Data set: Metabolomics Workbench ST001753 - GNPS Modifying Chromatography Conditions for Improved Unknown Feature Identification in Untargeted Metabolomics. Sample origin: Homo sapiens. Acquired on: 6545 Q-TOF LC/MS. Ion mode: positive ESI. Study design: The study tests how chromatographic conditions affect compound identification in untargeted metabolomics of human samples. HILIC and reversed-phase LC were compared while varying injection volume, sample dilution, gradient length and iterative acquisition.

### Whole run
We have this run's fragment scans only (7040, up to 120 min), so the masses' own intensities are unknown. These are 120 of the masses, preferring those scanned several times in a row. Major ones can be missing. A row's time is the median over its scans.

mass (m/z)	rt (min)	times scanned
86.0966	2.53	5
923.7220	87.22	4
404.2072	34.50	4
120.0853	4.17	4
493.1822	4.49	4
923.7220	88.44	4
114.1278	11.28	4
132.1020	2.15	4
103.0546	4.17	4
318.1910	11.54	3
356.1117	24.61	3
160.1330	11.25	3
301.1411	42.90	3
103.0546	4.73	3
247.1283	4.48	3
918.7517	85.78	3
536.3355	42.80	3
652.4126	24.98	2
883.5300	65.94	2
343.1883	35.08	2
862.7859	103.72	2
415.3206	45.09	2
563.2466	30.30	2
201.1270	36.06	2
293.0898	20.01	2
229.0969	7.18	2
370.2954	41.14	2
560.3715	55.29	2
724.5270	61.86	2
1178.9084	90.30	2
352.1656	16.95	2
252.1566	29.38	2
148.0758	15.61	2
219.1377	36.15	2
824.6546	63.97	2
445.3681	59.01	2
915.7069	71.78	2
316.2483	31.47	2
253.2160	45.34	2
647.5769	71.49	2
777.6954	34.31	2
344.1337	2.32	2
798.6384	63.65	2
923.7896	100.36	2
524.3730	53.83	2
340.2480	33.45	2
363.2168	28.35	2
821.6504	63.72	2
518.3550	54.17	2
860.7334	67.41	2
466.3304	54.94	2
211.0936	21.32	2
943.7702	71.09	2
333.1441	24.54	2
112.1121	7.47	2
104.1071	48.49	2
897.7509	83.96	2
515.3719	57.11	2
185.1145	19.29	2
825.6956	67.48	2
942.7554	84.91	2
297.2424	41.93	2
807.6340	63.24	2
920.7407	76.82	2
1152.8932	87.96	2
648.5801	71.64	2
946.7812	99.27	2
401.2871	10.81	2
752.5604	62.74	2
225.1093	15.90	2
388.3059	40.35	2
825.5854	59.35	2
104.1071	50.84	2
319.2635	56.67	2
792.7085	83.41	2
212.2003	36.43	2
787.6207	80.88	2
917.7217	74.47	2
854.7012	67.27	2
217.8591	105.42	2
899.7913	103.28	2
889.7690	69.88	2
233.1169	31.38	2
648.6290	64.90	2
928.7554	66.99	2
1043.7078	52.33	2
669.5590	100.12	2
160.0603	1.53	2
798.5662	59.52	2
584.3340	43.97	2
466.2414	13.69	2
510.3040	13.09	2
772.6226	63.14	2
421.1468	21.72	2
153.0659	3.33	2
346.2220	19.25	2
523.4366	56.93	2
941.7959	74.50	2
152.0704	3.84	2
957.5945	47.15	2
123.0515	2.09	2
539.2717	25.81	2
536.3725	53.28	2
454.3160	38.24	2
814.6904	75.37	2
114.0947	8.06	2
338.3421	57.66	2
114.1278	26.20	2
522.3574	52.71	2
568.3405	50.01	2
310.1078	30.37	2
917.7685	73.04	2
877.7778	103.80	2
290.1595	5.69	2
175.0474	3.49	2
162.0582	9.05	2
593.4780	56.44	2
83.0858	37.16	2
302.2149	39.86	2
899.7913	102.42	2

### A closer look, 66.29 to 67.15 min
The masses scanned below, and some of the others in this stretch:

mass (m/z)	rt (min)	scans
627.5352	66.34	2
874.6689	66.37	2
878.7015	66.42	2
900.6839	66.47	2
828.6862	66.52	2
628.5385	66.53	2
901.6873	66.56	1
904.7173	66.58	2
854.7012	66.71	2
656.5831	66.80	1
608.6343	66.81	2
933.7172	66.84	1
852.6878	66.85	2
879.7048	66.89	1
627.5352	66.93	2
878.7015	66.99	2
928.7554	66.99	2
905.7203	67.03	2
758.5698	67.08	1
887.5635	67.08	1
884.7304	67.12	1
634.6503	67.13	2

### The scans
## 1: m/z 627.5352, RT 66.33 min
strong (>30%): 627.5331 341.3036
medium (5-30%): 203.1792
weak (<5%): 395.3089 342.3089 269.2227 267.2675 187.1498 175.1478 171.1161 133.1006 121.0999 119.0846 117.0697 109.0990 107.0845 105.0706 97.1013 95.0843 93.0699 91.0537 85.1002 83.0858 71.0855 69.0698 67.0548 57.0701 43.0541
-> Ion formula probably C41H71O4+.
Peak formulas, by exact mass: 43.0541 = C3H7+; 57.0701 = C4H9+; 67.0548 = C5H7+; 69.0698 = C5H9+; 71.0855 = C5H11+; 83.0858 = C6H11+; 85.1002 = C6H13+; 91.0537 = C7H7+; 93.0699 = C7H9+; 95.0843 = C7H11+; 97.1013 = C7H13+; 105.0706 = C8H9+; 107.0845 = C8H11+; 117.0697 = C9H9+; 119.0846 = C9H11+; 121.0999 = C9H13+; 133.1006 = C10H13+; 171.1161 = C13H15+; 175.1478 = C13H19+; 203.1792 = C15H23+; 267.2675 = C18H35O+; 341.3036 = C21H41O3+; 627.5331 = C41H71O4+ (precursor)

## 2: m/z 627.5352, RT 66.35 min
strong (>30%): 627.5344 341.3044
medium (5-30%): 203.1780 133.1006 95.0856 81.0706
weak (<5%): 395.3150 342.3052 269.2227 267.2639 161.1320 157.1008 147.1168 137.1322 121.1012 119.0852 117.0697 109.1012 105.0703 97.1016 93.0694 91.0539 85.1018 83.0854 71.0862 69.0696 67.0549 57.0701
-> C41H71O4+; most likely C41H72O5 as [M+H-H2O]+. No structure assigned. Likely class: Glycerolipids.
Peak formulas, by exact mass: 57.0701 = C4H9+; 67.0549 = C5H7+; 69.0696 = C5H9+; 71.0862 = C5H11+; 81.0706 = C6H9+; 83.0854 = C6H11+; 85.1018 = C6H13+; 91.0539 = C7H7+; 93.0694 = C7H9+; 95.0856 = C7H11+; 97.1016 = C7H13+; 105.0703 = C8H9+; 109.1012 = C8H13+; 117.0697 = C9H9+; 119.0852 = C9H11+; 133.1006 = C10H13+; 157.1008 = C12H13+; 161.1320 = C12H17+; 341.3044 = C21H41O3+; 395.3150 = C24H43O4+; 627.5344 = C41H71O4+ (precursor)

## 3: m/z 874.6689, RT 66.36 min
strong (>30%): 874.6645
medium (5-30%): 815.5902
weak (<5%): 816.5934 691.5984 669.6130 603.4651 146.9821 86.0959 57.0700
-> A weak lead: PC O-42:4, C50H94NO7P, [M+Na]+. Another ion of the same compound would help confirm this.
Peak formulas, by exact mass: 57.0700 = C4H9+; 86.0959 = C5H12N+; 146.9821 = C2H5NaO4P+; 815.5902 = C47H85NaO7P+ (loss of C3H9N); 874.6645 = C50H94NNaO7P+ (precursor)

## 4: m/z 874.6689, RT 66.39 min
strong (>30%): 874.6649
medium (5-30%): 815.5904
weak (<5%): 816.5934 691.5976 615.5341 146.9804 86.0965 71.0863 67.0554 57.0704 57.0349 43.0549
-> By mass alone: 86.0965 C5H12N+, 57.0704 C4H9+.

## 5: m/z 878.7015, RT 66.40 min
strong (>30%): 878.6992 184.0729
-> C52H97NO7P+; most likely C52H96NO7P as [M+H]+. No structure assigned.
Peak formulas, by exact mass: 184.0729 = C5H15NO4P+; 878.6992 = C52H97NO7P+ (precursor)

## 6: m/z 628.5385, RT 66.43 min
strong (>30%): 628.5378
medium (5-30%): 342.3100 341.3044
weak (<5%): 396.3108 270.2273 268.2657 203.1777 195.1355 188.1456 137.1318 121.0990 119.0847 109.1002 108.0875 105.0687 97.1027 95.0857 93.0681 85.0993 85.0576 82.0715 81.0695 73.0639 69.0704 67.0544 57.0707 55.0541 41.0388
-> By mass alone: 137.1318 C10H17+, 119.0847 C9H11+, 109.1002 C8H13+, 95.0857 C7H11+, 81.0695 C6H9+, 69.0704 C5H9+, 67.0544 C5H7+, 55.0541 C4H7+, 41.0388 C3H5+.

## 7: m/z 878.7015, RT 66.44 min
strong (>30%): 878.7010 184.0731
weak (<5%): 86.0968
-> [M+H]+ of PC O-44:5, C52H96NO7P.
Peak formulas, by exact mass: 184.0731 = C5H15NO4P+; 878.7010 = C52H97NO7P+ (precursor)

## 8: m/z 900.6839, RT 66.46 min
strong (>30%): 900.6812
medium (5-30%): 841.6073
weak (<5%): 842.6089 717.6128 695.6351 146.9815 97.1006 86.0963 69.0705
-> Appears at about the same time as scan 7, and together they fit one molecule, C52H96NO7P, as [M+H]+ there and [M+Na]+ here. Probably PC O-44:5, C52H96NO7P, as [M+Na]+. Another ion of the same compound would help confirm this.
Peak formulas, by exact mass: 69.0705 = C5H9+; 86.0963 = C5H12N+; 97.1006 = C7H13+; 146.9815 = C2H5NaO4P+; 841.6073 = C49H87NaO7P+ (loss of C3H9N); 900.6812 = C52H96NNaO7P+ (precursor)

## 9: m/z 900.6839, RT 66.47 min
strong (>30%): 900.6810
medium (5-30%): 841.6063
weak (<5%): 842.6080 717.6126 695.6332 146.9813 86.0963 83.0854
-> Elutes with scan 7, and together they fit one molecule, C52H96NO7P, as [M+H]+ there and [M+Na]+ here. The ion is then C52H96NNaO7P+.
Peak formulas, by exact mass: 83.0854 = C6H11+; 86.0963 = C5H12N+; 146.9813 = C2H5NaO4P+; 841.6063 = C49H87NaO7P+ (loss of C3H9N); 900.6810 = C52H96NNaO7P+ (precursor)

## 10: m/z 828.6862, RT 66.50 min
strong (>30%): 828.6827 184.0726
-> C48H95NO7P+; most likely C48H94NO7P as [M+H]+. No structure assigned. This scan alone may not settle the call.
Peak formulas, by exact mass: 184.0726 = C5H15NO4P+; 828.6827 = C48H95NO7P+ (precursor)

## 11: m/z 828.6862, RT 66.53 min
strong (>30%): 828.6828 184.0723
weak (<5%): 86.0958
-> C48H95NO7P+; most likely C48H94NO7P as [M+H]+. No structure assigned.
Peak formulas, by exact mass: 184.0723 = C5H15NO4P+; 828.6828 = C48H95NO7P+ (precursor)

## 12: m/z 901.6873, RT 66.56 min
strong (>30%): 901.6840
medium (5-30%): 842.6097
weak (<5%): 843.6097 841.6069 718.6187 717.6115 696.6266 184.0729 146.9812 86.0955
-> Neutral losses: C3H9N to 842.6097. By mass alone: 86.0955 C5H12N+.

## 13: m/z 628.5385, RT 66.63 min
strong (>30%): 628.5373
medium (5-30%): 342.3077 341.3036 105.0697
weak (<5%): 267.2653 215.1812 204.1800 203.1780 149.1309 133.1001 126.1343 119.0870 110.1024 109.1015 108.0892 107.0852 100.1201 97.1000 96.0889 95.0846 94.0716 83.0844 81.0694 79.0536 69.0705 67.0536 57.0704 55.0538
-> By mass alone: 109.1015 C8H13+, 107.0852 C8H11+, 105.0697 C8H9+, 95.0846 C7H11+, 81.0694 C6H9+, 79.0536 C6H7+, 69.0705 C5H9+, 67.0536 C5H7+, 57.0704 C4H9+, 55.0538 C4H7+.

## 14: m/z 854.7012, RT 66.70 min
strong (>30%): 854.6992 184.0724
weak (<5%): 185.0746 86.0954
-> C50H97NO7P+; most likely C50H96NO7P as [M+H]+. No structure assigned. Likely class: Glycerophospholipids.
Peak formulas, by exact mass: 184.0724 = C5H15NO4P+; 854.6992 = C50H97NO7P+ (precursor)

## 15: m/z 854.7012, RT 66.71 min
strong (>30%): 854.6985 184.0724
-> C50H97NO7P+; most likely C50H96NO7P as [M+H]+. No structure assigned. Likely class: Glycerophospholipids.
Peak formulas, by exact mass: 184.0724 = C5H15NO4P+; 854.6985 = C50H97NO7P+ (precursor)

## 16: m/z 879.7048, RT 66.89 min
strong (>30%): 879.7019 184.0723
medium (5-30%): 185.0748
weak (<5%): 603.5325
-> Probably PC O-44:5, C52H96NO7P, as [M+H]+. The selected precursor is its M+1 isotope peak.

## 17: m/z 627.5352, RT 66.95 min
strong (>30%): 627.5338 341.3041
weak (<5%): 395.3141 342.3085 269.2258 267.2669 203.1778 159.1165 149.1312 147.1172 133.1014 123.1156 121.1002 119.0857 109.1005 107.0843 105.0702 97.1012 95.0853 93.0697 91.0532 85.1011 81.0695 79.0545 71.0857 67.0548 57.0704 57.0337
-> Ion formula probably C41H71O4+.
Peak formulas, by exact mass: 57.0337 = C3H5O+; 57.0704 = C4H9+; 67.0548 = C5H7+; 71.0857 = C5H11+; 79.0545 = C6H7+; 81.0695 = C6H9+; 85.1011 = C6H13+; 91.0532 = C7H7+; 93.0697 = C7H9+; 95.0853 = C7H11+; 97.1012 = C7H13+; 105.0702 = C8H9+; 109.1005 = C8H13+; 121.1002 = C9H13+; 123.1156 = C9H15+; 133.1014 = C10H13+; 147.1172 = C11H15+; 267.2669 = C18H35O+; 269.2258 = C20H29+; 341.3041 = C21H41O3+; 395.3141 = C24H43O4+; 627.5338 = C41H71O4+ (precursor)

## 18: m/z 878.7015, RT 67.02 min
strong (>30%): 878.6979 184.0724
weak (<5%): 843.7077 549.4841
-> [M+H]+ of PC O-44:5, C52H96NO7P (rule-based lipid annotation).
Peak formulas, by exact mass: 184.0724 = C5H15NO4P+; 878.6979 = C52H97NO7P+ (precursor)

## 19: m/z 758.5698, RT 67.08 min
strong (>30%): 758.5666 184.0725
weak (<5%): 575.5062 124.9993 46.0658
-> PC 34:2, C42H80NO8P, [M+H]+; phosphatidylcholine by its class-specific fragments.
Peak formulas, by exact mass: 184.0725 = C5H15NO4P+; 758.5666 = C42H81NO8P+ (precursor)

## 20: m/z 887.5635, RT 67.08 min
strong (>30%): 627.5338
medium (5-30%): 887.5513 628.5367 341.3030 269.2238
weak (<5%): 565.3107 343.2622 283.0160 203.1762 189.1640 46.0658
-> C47H84O13P+; most likely C47H83O13P as [M+H]+. No structure assigned. Likely class: Glycerophospholipids.
Peak formulas, by exact mass: 341.3030 = C21H41O3+; 627.5338 = C41H71O4+

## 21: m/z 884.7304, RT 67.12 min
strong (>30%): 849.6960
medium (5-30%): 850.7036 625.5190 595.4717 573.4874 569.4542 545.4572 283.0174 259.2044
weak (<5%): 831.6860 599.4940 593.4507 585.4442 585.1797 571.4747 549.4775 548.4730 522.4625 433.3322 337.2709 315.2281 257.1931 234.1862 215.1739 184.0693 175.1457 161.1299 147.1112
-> Ion formula probably C55H98NO7+.
Peak formulas, by exact mass: 259.2044 = C18H27O+; 545.4572 = C35H61O4+; 569.4542 = C37H61O4+; 573.4874 = C37H65O4+; 595.4717 = C39H63O4+; 625.5190 = C41H69O4+; 849.6960 = C55H93O6+ (loss of H2O + NH3); 850.7036 = C55H94O6+•

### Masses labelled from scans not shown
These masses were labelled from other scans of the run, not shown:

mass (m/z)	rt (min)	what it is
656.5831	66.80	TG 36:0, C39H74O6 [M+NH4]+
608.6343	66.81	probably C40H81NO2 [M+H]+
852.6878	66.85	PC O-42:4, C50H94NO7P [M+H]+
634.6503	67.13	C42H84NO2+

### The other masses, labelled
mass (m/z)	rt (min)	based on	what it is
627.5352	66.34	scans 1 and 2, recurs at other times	probably C41H72O5 [M+H-H2O]+ (perhaps background, or a peak's tail)
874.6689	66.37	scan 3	tentatively PC O-42:4, C50H94NO7P [M+Na]+
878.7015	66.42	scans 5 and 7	PC O-44:5, C52H96NO7P [M+H]+
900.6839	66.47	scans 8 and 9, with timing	probably [M+Na]+ of the molecule that gives 878.7015 (PC O-44:5)
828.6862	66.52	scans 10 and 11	probably C48H94NO7P [M+H]+
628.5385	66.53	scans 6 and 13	unknown
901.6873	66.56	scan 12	unknown
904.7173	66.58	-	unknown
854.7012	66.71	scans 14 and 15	probably C50H96NO7P [M+H]+
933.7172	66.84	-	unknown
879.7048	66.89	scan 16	perhaps an isotope peak of C52H97NO7P+
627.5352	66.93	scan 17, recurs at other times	tentatively C41H71O4+ (perhaps background, or a peak's tail)
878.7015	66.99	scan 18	PC O-44:5, C52H96NO7P [M+H]+
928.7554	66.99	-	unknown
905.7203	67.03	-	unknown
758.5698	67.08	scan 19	PC 34:2, C42H80NO8P [M+H]+
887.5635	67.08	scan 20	probably C47H83O13P [M+H]+
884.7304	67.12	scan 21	tentatively C55H98NO7+

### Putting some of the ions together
- At 66.42 min, 2 masses probably come from one molecule, PC O-44:5 (C52H96NO7P): 878.7015 [M+H]+ and 900.6839 [M+Na]+.